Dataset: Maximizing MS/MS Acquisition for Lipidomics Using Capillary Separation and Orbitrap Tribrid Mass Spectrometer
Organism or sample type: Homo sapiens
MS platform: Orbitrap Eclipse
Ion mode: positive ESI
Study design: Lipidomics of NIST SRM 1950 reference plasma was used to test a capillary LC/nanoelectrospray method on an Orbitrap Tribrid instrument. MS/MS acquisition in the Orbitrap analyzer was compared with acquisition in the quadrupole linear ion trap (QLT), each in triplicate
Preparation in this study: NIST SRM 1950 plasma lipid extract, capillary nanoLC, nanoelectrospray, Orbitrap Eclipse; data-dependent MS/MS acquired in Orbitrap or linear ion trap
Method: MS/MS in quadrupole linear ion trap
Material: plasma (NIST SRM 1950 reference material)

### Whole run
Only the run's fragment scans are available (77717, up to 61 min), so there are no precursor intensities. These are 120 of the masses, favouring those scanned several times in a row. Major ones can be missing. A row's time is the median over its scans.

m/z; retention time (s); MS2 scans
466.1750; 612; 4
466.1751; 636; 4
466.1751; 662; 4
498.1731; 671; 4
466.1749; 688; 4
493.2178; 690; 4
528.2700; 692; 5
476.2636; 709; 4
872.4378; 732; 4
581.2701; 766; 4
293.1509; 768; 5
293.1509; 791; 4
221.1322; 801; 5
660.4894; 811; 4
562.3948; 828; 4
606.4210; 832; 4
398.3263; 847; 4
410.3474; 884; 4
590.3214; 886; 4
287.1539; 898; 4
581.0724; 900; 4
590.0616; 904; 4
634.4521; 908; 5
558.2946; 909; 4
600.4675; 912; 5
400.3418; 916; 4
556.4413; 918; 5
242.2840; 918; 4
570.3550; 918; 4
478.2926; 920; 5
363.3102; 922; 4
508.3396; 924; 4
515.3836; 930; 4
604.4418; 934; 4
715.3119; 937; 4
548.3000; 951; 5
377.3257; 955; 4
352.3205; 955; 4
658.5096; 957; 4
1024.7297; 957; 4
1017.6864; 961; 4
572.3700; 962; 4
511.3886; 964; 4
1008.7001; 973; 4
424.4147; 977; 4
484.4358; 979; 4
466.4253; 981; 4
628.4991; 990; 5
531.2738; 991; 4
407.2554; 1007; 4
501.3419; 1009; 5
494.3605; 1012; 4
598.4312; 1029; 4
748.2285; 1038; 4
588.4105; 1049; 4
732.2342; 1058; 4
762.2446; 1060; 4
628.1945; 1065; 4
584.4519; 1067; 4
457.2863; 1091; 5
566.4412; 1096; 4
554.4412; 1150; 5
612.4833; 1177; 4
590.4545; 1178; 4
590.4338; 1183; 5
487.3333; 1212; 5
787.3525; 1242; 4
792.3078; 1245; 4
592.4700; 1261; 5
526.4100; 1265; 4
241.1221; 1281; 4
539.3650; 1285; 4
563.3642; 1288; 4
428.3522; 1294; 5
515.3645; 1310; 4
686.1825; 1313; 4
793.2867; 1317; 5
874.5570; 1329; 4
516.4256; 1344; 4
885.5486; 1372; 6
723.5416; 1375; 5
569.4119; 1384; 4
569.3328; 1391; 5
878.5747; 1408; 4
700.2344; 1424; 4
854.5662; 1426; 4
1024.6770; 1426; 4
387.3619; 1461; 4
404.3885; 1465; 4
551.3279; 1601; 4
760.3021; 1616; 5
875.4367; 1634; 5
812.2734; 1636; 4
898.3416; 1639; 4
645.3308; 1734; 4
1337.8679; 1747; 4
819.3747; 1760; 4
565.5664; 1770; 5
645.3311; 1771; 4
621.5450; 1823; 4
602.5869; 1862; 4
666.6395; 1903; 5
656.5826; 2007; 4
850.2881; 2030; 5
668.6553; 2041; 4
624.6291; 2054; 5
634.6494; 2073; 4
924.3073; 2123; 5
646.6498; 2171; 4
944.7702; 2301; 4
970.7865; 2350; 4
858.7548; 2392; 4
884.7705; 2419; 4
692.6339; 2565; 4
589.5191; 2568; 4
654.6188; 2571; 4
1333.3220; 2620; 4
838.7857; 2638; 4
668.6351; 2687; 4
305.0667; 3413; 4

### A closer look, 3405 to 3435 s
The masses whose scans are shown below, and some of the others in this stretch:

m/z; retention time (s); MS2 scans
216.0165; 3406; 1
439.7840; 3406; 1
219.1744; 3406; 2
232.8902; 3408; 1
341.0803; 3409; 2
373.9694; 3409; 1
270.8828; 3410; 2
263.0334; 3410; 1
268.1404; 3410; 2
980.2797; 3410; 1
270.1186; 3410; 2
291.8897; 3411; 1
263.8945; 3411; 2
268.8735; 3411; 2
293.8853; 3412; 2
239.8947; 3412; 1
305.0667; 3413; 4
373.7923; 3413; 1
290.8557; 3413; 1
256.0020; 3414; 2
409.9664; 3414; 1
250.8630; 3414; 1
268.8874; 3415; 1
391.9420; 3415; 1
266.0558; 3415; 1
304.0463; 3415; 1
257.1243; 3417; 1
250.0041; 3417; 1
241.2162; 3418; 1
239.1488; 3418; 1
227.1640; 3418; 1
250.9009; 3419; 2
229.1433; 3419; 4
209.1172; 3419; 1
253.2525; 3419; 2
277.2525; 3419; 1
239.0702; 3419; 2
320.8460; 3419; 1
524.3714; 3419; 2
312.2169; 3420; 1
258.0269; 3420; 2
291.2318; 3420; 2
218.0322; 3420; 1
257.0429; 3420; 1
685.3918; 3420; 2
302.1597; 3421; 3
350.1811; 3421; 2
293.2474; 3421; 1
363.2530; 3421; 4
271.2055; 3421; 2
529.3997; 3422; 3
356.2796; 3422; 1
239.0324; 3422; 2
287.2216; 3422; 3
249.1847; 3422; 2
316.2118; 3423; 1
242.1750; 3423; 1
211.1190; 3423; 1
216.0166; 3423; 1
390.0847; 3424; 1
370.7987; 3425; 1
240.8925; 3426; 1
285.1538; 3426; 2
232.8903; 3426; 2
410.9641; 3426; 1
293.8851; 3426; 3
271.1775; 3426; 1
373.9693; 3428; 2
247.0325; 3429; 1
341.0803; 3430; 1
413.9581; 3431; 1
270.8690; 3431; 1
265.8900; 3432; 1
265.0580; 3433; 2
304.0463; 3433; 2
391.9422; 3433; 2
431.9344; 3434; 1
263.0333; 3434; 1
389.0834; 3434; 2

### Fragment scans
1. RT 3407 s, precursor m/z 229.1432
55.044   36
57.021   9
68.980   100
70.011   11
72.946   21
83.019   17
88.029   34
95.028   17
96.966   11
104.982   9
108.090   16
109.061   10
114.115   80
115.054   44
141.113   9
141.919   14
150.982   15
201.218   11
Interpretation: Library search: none. No formula scored well.

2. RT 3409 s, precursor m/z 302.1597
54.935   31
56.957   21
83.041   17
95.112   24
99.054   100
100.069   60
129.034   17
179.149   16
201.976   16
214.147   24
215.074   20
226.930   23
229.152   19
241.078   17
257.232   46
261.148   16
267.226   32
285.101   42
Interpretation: Ion formula C14H24NO6+; adduct and structure open. This scan alone may not settle the call. Some main peaks are unassigned, so the spectrum may be mixed.

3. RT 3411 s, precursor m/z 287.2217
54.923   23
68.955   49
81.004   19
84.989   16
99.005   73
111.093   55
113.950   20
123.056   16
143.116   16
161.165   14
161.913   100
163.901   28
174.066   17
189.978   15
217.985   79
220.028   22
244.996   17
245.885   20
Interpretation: Tentative composition C16H31O4+. Some main peaks are unassigned, so the spectrum may be mixed.

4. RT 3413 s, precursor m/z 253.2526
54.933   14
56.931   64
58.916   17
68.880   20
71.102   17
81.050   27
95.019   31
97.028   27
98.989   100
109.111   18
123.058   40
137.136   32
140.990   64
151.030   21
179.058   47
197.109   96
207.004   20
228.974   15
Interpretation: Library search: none. No formula scored well.

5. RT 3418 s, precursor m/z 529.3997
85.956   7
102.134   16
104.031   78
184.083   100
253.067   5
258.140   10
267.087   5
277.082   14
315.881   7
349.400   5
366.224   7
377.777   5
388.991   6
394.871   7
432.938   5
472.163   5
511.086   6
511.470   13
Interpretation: Tentative composition C32H53N2O4+.

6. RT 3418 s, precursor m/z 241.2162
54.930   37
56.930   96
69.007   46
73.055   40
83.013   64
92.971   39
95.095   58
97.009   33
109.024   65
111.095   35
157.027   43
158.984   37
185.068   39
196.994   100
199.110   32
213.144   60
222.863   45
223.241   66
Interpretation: Tentative composition C15H29O2+. Some main peaks are unassigned, so the spectrum may be mixed.

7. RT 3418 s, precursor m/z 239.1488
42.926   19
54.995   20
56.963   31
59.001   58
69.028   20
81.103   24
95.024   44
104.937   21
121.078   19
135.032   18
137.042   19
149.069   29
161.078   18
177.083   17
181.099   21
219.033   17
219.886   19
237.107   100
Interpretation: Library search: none. No formula scored well.

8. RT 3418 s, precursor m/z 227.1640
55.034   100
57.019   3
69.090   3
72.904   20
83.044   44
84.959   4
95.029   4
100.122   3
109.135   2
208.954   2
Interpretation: Ion formula C13H23O3+; adduct and structure open. This scan alone may not settle the call. Some main peaks are unassigned, so the spectrum may be mixed.

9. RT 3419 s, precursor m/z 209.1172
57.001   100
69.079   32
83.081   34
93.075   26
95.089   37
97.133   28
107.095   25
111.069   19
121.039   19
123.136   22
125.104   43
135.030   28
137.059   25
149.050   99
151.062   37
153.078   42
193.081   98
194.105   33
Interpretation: Tentative composition C12H17O3+. This ion alone may not settle the call.

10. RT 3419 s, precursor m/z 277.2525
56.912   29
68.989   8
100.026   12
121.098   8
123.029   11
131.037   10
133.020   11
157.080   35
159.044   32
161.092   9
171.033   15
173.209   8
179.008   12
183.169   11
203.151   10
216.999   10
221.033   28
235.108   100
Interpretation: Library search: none. No formula scored well.

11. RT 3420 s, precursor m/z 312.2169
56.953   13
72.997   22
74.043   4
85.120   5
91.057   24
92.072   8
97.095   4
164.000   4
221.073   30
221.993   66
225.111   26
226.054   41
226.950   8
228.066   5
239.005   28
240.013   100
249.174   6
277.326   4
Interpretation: Tentative composition C17H30NO4+. Some main peaks are unassigned, so the spectrum may be mixed.

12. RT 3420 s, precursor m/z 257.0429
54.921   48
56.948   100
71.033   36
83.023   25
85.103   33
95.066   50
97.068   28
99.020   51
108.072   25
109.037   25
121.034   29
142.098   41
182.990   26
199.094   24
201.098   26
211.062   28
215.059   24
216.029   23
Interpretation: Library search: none. No formula scored well.

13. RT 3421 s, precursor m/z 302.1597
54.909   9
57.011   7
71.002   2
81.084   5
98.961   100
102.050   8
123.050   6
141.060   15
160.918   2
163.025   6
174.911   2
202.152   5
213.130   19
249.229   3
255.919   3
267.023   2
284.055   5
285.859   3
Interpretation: Ion formula C14H24NO6+; adduct and structure open. This scan alone may not settle the call. Some main peaks are unassigned, so the spectrum may be mixed.

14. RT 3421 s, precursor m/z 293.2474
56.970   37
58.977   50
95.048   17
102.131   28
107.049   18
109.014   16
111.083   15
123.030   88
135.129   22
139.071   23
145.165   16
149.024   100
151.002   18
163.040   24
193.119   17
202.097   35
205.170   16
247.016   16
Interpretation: Tentative composition C19H33O2+. Some main peaks are unassigned, so the spectrum may be mixed.

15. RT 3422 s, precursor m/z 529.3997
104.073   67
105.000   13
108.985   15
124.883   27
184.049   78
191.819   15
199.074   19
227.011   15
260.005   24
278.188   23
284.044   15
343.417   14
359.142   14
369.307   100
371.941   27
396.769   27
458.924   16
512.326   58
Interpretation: Tentative composition C32H53N2O4+. Some main peaks are unassigned, so the spectrum may be mixed.

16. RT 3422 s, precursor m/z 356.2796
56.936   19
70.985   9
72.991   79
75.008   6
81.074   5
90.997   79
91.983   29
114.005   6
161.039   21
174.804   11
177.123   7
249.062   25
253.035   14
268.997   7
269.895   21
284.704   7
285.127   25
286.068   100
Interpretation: Tentative composition C20H38NO4+. Some main peaks are unassigned, so the spectrum may be mixed.

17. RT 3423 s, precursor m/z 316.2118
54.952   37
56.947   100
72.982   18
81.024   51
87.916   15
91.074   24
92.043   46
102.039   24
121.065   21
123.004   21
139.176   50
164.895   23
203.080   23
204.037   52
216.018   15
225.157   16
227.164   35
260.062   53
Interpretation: Tentative composition C16H30NO5+. Some main peaks are unassigned, so the spectrum may be mixed.

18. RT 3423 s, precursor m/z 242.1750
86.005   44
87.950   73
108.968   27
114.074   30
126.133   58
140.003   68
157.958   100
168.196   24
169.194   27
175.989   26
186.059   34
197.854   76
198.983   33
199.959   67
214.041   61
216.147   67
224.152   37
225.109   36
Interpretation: Tentative composition C13H24NO3+. Some main peaks are unassigned, so the spectrum may be mixed.

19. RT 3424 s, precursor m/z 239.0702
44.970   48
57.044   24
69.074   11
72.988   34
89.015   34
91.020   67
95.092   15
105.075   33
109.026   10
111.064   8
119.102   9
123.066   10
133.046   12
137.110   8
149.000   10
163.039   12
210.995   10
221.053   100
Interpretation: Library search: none. No formula scored well.

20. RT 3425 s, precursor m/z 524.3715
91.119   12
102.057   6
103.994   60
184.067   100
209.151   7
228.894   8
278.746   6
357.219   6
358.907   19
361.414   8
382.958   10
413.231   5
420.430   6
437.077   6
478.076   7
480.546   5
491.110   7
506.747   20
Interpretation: Tentative composition C26H55NO7P+. Some main peaks are unassigned, so the spectrum may be mixed.

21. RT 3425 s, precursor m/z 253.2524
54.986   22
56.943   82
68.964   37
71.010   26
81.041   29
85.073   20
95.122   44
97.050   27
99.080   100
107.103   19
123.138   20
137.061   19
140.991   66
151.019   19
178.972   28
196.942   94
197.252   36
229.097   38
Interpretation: Tentative composition C17H33O+. Some main peaks are unassigned, so the spectrum may be mixed.

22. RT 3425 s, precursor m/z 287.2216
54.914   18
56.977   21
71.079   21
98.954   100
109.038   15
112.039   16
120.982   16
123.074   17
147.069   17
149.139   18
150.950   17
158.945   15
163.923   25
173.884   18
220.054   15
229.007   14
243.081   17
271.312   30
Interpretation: Tentative composition C16H31O4+. Some main peaks are unassigned, so the spectrum may be mixed.

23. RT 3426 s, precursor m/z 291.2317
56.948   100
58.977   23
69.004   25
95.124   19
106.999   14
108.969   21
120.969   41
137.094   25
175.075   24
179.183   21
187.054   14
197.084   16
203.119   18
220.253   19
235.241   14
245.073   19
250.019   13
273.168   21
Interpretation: Tentative composition C19H31O2+. Some main peaks are unassigned, so the spectrum may be mixed.

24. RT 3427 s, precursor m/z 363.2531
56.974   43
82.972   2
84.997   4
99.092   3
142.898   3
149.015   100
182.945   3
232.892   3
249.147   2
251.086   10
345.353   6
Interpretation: Ion formula C22H35O4+; adduct and structure open. This scan alone may not settle the call. Some main peaks are unassigned, so the spectrum may be mixed.

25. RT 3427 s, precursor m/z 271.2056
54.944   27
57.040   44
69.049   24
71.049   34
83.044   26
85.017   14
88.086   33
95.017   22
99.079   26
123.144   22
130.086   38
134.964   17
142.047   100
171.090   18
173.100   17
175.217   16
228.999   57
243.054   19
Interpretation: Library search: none. No formula scored well.

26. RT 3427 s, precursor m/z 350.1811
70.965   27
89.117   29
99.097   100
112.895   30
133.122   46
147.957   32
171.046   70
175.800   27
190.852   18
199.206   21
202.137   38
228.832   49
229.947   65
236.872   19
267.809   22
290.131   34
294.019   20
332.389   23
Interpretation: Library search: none. No formula scored well.

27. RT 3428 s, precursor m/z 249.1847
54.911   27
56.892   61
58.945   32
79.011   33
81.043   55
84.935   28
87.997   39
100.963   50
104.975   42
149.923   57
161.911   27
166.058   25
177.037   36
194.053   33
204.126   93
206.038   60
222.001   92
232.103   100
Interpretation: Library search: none. No formula scored well. Mass differences fit C2H7N to 204.126.

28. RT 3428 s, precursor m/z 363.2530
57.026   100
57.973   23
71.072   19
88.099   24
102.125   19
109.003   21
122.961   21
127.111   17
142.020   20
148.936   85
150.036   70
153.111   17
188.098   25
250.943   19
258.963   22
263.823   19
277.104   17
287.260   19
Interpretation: Tentative composition C22H35O4+. Some main peaks are unassigned, so the spectrum may be mixed.

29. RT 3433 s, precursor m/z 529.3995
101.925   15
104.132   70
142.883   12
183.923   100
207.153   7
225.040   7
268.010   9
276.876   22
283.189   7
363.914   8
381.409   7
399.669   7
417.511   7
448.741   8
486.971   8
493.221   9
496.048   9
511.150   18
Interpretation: Tentative composition C32H53N2O4+. This scan alone may not settle the call. Some main peaks are unassigned, so the spectrum may be mixed.

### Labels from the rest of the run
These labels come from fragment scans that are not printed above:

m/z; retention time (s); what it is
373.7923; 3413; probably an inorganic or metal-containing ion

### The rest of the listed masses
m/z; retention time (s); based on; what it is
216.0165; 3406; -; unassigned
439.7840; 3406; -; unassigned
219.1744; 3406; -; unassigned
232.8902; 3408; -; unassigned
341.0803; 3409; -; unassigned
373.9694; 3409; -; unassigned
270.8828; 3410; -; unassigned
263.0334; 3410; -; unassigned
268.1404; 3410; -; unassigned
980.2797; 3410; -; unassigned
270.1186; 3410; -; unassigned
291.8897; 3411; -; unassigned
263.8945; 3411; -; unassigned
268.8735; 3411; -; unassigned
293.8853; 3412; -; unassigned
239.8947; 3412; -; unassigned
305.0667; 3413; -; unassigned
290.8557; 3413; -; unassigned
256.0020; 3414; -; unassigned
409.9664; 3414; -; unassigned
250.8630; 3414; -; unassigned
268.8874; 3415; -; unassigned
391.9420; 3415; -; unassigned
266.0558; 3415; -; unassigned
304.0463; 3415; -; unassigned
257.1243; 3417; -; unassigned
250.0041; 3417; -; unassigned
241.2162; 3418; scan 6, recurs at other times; tentatively C15H29O2+ (the spectrum may be mixed) (perhaps background, or a peak's tail)
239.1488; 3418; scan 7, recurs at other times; unassigned (perhaps background, or a peak's tail)
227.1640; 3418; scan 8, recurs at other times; probably C13H23O3+ (the spectrum may be mixed) (perhaps background, or a peak's tail)
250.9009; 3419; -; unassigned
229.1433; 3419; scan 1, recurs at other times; unassigned (perhaps background, or a peak's tail)
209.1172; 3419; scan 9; tentatively C12H17O3+
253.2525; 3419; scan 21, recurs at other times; tentatively C17H33O+ (the spectrum may be mixed) (perhaps background, or a peak's tail)
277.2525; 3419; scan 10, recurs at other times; unassigned (perhaps background, or a peak's tail)
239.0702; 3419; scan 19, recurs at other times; unassigned (perhaps background, or a peak's tail)
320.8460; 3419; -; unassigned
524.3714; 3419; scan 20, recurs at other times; tentatively C26H55NO7P+ (the spectrum may be mixed) (perhaps background, or a peak's tail)
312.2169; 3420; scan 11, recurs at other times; tentatively C17H30NO4+ (the spectrum may be mixed) (perhaps background, or a peak's tail)
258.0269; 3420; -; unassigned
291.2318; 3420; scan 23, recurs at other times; tentatively C19H31O2+ (the spectrum may be mixed) (perhaps background, or a peak's tail)
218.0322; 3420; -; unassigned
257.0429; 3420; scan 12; unassigned
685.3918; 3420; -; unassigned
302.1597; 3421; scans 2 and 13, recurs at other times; probably C14H24NO6+ (the spectrum may be mixed) (perhaps background, or a peak's tail)
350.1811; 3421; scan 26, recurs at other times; unassigned (perhaps background, or a peak's tail)
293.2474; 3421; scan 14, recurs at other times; tentatively C19H33O2+ (the spectrum may be mixed) (perhaps background, or a peak's tail)
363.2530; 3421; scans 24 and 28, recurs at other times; probably C22H35O4+ (the spectrum may be mixed) (perhaps background, or a peak's tail)
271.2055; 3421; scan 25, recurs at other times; unassigned (perhaps background, or a peak's tail)
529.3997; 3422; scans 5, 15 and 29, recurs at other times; tentatively C32H53N2O4+ (perhaps background, or a peak's tail)
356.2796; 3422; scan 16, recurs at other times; tentatively C20H38NO4+ (the spectrum may be mixed) (perhaps background, or a peak's tail)
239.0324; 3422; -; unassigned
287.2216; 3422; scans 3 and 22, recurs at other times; tentatively C16H31O4+ (the spectrum may be mixed) (perhaps background, or a peak's tail)
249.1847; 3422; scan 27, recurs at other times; unassigned (perhaps background, or a peak's tail)
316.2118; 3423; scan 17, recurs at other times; tentatively C16H30NO5+ (the spectrum may be mixed) (perhaps background, or a peak's tail)
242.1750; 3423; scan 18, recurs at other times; tentatively C13H24NO3+ (the spectrum may be mixed) (perhaps background, or a peak's tail)
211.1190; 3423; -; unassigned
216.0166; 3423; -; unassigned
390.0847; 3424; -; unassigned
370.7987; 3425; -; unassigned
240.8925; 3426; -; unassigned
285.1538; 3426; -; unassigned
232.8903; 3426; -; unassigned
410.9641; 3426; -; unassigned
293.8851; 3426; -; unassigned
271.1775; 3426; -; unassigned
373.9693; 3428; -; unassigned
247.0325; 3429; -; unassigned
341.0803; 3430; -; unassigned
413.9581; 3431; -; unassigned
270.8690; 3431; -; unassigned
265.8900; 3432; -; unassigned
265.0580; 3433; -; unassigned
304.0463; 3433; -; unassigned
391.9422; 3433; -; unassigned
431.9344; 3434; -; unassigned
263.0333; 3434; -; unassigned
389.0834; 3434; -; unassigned